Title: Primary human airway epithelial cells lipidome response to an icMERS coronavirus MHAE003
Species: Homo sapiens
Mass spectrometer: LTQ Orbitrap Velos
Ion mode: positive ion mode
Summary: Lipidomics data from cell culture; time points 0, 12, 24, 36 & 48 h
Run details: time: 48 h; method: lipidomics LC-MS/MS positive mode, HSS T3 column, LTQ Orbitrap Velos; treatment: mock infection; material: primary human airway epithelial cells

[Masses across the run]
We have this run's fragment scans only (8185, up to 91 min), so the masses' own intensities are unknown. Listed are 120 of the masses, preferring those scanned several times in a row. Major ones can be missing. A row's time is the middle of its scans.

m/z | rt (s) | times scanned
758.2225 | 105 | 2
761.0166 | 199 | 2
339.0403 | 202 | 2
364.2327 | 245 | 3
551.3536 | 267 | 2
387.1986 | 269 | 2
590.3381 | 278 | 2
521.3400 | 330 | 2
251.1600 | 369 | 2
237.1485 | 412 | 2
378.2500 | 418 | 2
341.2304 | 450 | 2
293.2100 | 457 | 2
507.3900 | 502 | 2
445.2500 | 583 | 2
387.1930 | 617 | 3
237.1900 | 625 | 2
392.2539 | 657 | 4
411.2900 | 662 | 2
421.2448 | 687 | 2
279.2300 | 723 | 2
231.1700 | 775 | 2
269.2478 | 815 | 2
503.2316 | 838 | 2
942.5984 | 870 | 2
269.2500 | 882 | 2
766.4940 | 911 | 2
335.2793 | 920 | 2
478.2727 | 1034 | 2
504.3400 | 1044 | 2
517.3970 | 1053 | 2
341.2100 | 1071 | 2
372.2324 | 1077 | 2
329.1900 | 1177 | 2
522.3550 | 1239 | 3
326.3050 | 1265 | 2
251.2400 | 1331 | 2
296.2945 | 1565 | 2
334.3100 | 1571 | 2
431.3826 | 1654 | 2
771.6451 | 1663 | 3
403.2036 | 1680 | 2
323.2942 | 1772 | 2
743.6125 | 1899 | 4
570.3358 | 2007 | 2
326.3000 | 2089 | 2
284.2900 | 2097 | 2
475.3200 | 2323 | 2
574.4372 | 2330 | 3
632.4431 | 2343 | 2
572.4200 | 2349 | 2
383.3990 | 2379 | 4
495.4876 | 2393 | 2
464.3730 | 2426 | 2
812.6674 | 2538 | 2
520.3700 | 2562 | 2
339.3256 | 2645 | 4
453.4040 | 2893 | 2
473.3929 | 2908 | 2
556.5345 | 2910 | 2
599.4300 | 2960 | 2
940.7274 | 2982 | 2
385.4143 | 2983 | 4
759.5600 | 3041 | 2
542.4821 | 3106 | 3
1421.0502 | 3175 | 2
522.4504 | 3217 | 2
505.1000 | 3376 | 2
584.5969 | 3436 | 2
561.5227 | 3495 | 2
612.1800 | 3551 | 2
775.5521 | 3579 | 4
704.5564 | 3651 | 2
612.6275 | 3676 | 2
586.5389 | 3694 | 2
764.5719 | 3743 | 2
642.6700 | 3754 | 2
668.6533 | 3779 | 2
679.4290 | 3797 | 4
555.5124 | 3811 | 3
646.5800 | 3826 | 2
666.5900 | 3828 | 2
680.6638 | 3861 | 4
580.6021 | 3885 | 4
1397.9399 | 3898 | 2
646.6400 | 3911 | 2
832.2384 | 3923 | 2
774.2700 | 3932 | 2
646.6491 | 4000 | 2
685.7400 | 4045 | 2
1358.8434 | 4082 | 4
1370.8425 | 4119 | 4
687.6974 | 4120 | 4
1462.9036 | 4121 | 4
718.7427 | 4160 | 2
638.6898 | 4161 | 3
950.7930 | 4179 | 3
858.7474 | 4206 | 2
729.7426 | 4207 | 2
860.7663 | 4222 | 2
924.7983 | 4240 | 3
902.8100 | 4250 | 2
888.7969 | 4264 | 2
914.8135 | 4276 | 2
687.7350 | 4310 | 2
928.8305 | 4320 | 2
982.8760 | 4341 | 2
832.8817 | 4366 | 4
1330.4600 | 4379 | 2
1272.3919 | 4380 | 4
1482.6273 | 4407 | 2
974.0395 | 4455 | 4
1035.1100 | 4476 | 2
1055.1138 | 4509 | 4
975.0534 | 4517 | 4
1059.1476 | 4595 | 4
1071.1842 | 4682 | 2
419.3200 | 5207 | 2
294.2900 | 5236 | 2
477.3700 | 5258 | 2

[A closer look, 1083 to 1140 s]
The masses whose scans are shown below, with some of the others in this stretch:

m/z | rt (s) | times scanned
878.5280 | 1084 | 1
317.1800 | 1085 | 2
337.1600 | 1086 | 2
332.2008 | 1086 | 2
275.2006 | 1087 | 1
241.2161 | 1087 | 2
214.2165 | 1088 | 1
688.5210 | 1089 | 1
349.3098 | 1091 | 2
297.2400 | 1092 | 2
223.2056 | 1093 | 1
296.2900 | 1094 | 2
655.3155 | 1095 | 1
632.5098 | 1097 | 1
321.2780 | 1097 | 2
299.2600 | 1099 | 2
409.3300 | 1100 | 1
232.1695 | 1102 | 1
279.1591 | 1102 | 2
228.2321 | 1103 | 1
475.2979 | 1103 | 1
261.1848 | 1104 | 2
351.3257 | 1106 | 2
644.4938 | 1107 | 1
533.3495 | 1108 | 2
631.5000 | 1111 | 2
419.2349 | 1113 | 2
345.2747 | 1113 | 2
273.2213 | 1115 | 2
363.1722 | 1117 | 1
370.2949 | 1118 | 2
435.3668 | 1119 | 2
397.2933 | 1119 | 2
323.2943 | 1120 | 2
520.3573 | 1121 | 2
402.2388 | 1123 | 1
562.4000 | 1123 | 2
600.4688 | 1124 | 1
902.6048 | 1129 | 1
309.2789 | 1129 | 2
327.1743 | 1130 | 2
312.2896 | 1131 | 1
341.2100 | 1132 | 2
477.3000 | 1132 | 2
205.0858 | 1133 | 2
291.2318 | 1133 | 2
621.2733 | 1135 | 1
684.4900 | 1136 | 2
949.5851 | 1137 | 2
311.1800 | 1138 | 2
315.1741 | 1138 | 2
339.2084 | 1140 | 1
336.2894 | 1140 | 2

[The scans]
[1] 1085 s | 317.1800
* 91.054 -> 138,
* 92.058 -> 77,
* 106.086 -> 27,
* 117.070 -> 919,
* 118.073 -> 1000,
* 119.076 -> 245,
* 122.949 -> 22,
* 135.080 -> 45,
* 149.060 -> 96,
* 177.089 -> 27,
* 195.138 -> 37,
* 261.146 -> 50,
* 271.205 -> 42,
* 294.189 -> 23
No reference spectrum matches. No confident formula. Low-mass fragments fit 117.070 C9H9+, 91.054 C7H7+.

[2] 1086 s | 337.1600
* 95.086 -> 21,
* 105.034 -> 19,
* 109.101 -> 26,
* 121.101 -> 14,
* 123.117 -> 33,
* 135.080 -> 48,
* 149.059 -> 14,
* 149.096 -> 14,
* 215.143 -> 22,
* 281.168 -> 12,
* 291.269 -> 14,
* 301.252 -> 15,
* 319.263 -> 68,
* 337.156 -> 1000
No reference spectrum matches. No confident formula. Low-mass fragments fit 123.117 C9H15+, 121.101 C9H13+, 109.101 C8H13+, 95.086 C7H11+.

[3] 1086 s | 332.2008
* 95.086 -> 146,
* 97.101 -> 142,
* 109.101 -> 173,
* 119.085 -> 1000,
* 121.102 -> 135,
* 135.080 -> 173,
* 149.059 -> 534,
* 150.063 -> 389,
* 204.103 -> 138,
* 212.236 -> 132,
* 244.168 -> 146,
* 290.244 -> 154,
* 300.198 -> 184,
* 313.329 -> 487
Ion formula probably C23H26NO+. Another ion of the same compound would help confirm this.

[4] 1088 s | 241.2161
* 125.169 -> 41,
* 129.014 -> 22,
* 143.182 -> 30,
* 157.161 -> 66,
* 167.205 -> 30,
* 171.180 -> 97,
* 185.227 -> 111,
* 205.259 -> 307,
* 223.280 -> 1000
Ion formula probably C15H29O2+. Much of the strong signal is not assigned to this ion.

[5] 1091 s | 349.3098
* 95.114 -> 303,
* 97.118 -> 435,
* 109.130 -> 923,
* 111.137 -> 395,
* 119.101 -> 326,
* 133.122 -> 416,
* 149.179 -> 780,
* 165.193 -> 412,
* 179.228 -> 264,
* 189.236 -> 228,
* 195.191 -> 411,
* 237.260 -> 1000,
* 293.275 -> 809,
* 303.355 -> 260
Ion formula C23H41O2+; adduct and structure open. This scan alone may not settle the call. Much of the strong signal is not assigned to this ion.

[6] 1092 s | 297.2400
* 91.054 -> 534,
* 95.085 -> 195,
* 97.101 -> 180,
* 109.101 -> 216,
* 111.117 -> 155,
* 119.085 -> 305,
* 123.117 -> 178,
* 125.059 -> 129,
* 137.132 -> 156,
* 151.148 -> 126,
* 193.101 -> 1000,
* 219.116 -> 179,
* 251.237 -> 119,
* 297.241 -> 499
Ion formula C18H33O3+; adduct and structure open. Estimated probability 0.98.
Assigned peaks: 91.054 C7H7+; 95.085 C7H11+; 97.101 C7H13+; 109.101 C8H13+; 111.117 C8H15+; 119.085 C9H11+; 123.117 C9H15+; 125.059 C7H9O2+; 137.132 C10H17+; 151.148 C11H19+; 251.237 C17H31O+ (CH2O2 lost); 297.241 precursor

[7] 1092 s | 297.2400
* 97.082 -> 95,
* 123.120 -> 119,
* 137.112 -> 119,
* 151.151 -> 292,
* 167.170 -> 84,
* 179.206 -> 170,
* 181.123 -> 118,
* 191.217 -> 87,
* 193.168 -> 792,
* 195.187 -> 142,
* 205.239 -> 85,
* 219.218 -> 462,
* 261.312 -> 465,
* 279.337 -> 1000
Ion formula C18H33O3+; adduct and structure open. This scan alone may not settle the call. Much of the strong signal is not assigned to this ion.

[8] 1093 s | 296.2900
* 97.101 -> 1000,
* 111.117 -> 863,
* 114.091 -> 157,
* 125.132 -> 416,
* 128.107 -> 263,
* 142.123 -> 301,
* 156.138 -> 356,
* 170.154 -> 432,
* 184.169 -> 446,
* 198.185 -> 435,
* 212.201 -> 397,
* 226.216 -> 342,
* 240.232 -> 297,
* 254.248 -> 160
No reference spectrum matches. No confident formula.

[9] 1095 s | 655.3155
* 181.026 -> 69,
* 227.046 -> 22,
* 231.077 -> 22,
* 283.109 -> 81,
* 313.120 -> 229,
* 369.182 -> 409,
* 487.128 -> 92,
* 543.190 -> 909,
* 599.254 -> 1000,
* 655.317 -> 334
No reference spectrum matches. Candidate ion formulas, none certain: C40H44N2NaO5+, score 0.17. Neutral losses: C4H8 to 599.254.

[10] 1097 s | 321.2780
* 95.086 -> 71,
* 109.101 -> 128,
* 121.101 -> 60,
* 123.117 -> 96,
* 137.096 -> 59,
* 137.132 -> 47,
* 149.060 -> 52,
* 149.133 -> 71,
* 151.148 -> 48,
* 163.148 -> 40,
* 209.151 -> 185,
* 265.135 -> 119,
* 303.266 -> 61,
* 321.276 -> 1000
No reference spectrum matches. No confident formula. Low-mass fragments fit 163.148 C12H19+, 151.148 C11H19+, 149.133 C11H17+, 137.132 C10H17+, 123.117 C9H15+, 121.101 C9H13+, 109.101 C8H13+, 95.086 C7H11+.

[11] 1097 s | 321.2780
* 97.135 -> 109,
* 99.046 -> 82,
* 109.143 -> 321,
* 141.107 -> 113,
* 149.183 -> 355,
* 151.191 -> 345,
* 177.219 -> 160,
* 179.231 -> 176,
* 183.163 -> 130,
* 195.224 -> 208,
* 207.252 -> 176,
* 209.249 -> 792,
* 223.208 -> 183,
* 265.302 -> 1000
Ion formula C21H37O2+; adduct and structure open. This scan alone may not settle the call. Much of the strong signal is not assigned to this ion.

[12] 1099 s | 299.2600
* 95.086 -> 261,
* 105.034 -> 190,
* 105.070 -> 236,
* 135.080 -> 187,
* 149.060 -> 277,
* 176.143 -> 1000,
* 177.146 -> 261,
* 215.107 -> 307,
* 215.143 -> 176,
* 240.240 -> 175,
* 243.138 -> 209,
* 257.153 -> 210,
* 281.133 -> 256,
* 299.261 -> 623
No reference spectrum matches. No confident formula. Low-mass fragments fit 95.086 C7H11+.

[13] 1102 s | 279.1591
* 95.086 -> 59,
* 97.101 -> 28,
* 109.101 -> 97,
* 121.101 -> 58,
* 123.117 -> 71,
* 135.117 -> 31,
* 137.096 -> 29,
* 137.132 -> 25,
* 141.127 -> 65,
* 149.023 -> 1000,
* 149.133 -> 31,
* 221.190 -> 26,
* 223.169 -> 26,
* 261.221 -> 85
Likely formula C16H22O4 ([M+H]+, ion C16H23O4+). Estimated probability 0.97. Class: Benzene and substituted derivatives.
Structure candidates for C16H22O4 [M+H]+, most likely first: Dibutyl phthalate, CCCCOC(=O)c1ccccc1C(=O)OCCCC, p=20%; Diisobutyl phthalate, CC(C)COC(=O)c1ccccc1C(=O)OCC(C)C, p=11%; MEHP, CCCCC(CC)COC(=O)c1ccccc1C(=O)O, p=6%; Octyl hydrogen phthalate, CCCCCCCCOC(=O)c1ccccc1C(=O)O, p=4%; none of these, p=59%
Assigned peaks: 95.086 C7H11+; 109.101 C8H13+; 121.101 C9H13+; 123.117 C9H15+; 141.127 C9H17O+; 149.023 C8H5O3+

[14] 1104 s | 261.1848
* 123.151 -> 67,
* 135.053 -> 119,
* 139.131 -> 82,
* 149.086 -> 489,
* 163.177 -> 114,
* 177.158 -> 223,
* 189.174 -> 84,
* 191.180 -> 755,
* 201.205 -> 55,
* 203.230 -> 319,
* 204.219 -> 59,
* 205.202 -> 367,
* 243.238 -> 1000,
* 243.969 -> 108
Ion formula C17H25O2+; adduct and structure open. This scan alone may not settle the call. Much of the strong signal is not assigned to this ion.

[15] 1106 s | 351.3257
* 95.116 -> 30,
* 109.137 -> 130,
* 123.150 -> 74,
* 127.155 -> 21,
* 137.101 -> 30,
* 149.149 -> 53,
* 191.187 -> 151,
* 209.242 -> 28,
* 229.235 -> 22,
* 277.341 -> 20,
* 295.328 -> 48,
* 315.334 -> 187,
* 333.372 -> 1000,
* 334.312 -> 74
Ion formula probably C23H43O2+. This scan alone may not settle the call. Much of the strong signal is not assigned to this ion.

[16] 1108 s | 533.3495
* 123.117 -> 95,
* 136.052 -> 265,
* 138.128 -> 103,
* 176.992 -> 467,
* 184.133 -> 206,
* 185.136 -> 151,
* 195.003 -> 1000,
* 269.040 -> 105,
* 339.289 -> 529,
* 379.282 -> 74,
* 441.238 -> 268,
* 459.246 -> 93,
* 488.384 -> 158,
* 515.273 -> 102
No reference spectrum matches. No confident formula. Low-mass fragments fit 138.128 C9H16N+, 123.117 C9H15+.

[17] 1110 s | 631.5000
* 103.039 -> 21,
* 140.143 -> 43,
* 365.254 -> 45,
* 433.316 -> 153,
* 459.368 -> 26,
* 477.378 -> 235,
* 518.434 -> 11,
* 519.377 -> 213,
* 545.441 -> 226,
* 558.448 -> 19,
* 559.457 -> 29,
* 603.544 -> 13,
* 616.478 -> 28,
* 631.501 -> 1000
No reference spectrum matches. No confident formula. Low-mass fragments fit 140.143 C9H18N+, 103.039 C4H7O3+.

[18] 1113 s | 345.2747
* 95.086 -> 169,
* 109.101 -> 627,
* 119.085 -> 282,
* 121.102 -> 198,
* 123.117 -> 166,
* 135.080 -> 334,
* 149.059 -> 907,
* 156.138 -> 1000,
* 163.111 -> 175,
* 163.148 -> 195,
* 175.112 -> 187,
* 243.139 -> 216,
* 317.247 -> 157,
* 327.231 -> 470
Ion formula probably C21H38NaO2+. Another ion of the same compound would help confirm this.

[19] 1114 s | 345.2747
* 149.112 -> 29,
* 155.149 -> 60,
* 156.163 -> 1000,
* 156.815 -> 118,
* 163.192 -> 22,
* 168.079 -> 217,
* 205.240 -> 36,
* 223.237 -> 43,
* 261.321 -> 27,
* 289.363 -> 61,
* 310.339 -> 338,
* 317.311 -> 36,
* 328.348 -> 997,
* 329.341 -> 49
Ion formula probably C21H38NaO2+. Another ion of the same compound would help confirm this. Much of the strong signal is not assigned to this ion.

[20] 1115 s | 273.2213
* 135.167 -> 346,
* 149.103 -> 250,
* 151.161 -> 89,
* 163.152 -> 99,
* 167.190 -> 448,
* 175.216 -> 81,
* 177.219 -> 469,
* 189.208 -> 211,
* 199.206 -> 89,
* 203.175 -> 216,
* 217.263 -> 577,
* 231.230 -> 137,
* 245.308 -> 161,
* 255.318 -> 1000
Ion formula C19H29O+; adduct and structure open. This scan alone may not settle the call. Much of the strong signal is not assigned to this ion.

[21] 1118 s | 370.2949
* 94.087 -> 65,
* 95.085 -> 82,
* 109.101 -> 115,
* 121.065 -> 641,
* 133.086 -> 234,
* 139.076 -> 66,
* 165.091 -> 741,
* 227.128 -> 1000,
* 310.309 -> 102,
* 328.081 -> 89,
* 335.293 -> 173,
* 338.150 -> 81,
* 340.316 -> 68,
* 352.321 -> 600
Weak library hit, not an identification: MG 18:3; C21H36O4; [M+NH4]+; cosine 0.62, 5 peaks. Candidate ion formulas, none certain: C21H40NO4+, score 0.57. Under C21H40NO4+: assigned product ions: 227.128 C12H19O4+, 165.091 C10H13O2+, 139.076 C8H11O2+, 121.065 C8H9O+, 109.101 C8H13+, 95.085 C7H11+.

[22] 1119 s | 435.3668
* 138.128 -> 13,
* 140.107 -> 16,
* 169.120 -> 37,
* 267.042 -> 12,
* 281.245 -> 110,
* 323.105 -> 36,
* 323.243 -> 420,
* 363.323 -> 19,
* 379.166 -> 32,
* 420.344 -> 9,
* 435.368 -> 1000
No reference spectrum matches. Candidate ion formulas, none certain: C24H51O6+, score 0.08.

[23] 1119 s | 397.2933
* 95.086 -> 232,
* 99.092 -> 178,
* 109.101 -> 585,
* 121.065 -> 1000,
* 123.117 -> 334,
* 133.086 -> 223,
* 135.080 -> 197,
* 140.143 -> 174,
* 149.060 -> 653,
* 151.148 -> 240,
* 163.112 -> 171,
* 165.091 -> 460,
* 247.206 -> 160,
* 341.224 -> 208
[M+H]+ of C23H40O5; a weak lead is nonoxynol 4, CCCCCCCCCc1ccc(OCCOCCOCCOCCO)cc1 or something close to it. Estimated probability 0.50.
Structure candidates for C23H40O5 [M+H]+, most likely first: nonoxynol 4, CCCCCCCCCc1ccc(OCCOCCOCCOCCO)cc1, p=8%; CCCCCCC(C)(C)c1ccc(OCCOCCOCCOCCO)cc1, p=6%; none of these, p=86%
Assigned peaks: 95.086 C7H11+; 109.101 C8H13+; 121.065 C8H9O+; 123.117 C9H15+; 135.080 C9H11O+; 149.060 C9H9O2+; 151.148 C11H19+; 163.112 C11H15O+; 165.091 C10H13O2+; 247.206 C17H27O+

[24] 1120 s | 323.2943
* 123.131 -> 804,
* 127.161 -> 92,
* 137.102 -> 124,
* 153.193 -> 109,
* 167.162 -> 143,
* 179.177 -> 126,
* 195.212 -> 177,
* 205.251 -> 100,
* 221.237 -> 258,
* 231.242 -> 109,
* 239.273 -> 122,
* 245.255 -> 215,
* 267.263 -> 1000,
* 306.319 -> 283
Ion formula C21H39O2+; adduct and structure open. This scan alone may not settle the call. Much of the strong signal is not assigned to this ion.

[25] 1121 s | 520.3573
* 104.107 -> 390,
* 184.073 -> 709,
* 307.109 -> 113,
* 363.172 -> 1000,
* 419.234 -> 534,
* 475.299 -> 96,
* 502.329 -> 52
Ion formula probably C30H51NO4P+. Estimated probability 0.75.
Assigned peaks: 184.073 C5H15NO4P+; 307.109 C16H20O4P+; 363.172 C20H28O4P+; 419.234 C24H36O4P+; 475.299 C28H44O4P+ (C2H7N lost)

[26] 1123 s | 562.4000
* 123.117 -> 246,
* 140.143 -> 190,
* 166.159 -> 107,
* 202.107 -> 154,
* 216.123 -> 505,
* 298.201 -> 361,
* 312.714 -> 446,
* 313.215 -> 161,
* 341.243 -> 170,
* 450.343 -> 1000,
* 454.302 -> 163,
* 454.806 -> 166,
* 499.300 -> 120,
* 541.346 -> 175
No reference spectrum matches. No confident formula. Low-mass fragments fit 166.159 C11H20N+, 140.143 C9H18N+, 123.117 C9H15+.

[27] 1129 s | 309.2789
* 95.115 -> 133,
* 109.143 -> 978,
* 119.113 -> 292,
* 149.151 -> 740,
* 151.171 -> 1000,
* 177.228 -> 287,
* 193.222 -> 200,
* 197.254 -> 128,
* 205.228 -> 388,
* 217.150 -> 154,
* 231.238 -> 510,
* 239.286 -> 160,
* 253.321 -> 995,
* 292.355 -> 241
Ion formula C20H37O2+; adduct and structure open. This scan alone may not settle the call. Much of the strong signal is not assigned to this ion.

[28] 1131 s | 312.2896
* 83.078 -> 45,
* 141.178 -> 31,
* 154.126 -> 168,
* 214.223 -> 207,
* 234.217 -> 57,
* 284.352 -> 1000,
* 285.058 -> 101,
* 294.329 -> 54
Ion formula probably C19H38NO2+. Much of the strong signal is not assigned to this ion.

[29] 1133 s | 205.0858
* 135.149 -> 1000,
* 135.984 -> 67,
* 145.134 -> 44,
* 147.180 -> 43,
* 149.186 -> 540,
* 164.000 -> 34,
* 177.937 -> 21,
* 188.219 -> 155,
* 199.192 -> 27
Ion formula C12H13O3+; adduct and structure open. This scan alone may not settle the call. Much of the strong signal is not assigned to this ion.

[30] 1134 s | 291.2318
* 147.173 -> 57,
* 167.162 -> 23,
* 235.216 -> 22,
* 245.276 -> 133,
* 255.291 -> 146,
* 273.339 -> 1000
Ion formula C19H31O2+; adduct and structure open. This scan alone may not settle the call. Much of the strong signal is not assigned to this ion.

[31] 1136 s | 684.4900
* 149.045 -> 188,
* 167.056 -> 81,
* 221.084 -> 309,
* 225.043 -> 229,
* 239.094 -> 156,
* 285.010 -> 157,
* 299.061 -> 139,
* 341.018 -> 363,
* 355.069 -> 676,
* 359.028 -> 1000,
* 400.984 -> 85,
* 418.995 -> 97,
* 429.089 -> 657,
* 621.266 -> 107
Likely siloxane background ion. Estimated probability 0.95.

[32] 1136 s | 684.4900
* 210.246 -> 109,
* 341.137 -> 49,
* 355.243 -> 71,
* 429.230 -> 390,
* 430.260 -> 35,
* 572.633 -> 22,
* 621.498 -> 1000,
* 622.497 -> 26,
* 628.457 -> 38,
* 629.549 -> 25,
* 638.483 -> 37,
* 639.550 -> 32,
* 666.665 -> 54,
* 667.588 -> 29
Likely siloxane background ion. This scan alone may not settle the call. Estimated probability 0.93.

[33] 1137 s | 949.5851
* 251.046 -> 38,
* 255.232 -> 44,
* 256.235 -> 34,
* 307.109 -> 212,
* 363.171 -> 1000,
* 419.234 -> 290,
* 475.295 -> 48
Ion formula probably C56H87O8P2+. Estimated probability 0.76.
Assigned peaks: 255.232 C16H31O2+

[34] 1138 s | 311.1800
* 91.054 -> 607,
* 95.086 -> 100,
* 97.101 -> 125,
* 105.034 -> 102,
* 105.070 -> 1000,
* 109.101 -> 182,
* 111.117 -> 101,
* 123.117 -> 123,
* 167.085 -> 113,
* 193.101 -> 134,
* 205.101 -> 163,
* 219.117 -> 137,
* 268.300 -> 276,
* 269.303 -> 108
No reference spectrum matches. Candidate ion formulas, none certain: C24H23+, score 0.33. Low-mass fragments fit 123.117 C9H15+, 111.117 C8H15+, 109.101 C8H13+, 105.070 C8H9+, 97.101 C7H13+, 95.086 C7H11+, 91.054 C7H7+.

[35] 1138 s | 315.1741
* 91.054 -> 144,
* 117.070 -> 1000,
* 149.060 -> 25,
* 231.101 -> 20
Ion formula probably C23H23O+. Estimated probability 0.78.
Assigned peaks: 91.054 C7H7+; 117.070 C9H9+

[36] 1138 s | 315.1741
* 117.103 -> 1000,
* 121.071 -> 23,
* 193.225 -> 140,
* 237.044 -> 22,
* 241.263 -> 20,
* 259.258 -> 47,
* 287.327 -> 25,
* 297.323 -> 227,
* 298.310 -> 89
Ion formula probably C23H23O+. This scan alone may not settle the call. Much of the strong signal is not assigned to this ion.

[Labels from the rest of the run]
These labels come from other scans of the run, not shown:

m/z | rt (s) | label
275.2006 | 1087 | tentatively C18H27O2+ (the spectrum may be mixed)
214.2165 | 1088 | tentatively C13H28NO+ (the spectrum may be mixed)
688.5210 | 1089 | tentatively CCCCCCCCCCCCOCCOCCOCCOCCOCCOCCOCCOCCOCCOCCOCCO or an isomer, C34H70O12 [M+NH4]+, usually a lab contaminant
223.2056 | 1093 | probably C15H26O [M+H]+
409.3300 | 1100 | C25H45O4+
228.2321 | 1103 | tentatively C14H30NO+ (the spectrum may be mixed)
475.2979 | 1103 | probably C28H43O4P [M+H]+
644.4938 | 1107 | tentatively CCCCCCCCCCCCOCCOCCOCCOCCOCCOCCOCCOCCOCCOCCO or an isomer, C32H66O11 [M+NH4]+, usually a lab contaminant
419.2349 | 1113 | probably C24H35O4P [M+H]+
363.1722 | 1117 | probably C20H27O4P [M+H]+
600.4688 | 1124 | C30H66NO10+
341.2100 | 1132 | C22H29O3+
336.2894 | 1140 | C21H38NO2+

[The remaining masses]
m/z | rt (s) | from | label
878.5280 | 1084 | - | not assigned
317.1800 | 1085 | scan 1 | not assigned
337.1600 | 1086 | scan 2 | not assigned
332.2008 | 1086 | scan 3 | tentatively C23H26NO+
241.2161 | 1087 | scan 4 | tentatively C15H29O2+ (the spectrum may be mixed)
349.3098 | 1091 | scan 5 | probably C23H41O2+ (the spectrum may be mixed)
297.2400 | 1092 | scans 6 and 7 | C18H33O3+
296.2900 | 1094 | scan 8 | not assigned
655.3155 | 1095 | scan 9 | not assigned
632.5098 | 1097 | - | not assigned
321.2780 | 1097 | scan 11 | probably C21H37O2+ (the spectrum may be mixed)
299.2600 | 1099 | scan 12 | not assigned
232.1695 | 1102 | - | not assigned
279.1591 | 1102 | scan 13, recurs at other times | probably C16H22O4 [M+H]+ (perhaps background, or a peak's tail)
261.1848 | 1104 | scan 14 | probably C17H25O2+ (the spectrum may be mixed)
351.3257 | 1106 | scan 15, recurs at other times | tentatively C23H43O2+ (the spectrum may be mixed) (perhaps background, or a peak's tail)
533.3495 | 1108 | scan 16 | not assigned
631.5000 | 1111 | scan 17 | not assigned
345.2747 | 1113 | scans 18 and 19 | tentatively C21H38NaO2+
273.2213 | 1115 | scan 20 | probably C19H29O+ (the spectrum may be mixed)
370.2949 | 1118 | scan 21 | not assigned
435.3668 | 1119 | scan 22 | not assigned
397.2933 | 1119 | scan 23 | tentatively nonoxynol 4 or an isomer, C23H40O5 [M+H]+, usually a lab contaminant
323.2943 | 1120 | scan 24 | probably C21H39O2+ (the spectrum may be mixed)
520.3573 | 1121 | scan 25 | tentatively C30H51NO4P+
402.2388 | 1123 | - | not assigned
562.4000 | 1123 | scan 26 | not assigned
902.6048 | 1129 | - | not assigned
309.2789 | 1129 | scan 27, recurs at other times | probably C20H37O2+ (the spectrum may be mixed) (perhaps background, or a peak's tail)
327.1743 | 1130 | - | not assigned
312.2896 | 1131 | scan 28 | tentatively C19H38NO2+ (the spectrum may be mixed)
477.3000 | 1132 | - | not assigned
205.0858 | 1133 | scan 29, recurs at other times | probably C12H13O3+ (the spectrum may be mixed) (perhaps background, or a peak's tail)
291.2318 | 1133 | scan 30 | probably C19H31O2+ (the spectrum may be mixed)
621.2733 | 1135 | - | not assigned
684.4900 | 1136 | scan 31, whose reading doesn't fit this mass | not assigned
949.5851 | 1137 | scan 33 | tentatively C56H87O8P2+
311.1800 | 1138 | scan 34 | not assigned
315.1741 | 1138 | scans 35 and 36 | tentatively C23H23O+
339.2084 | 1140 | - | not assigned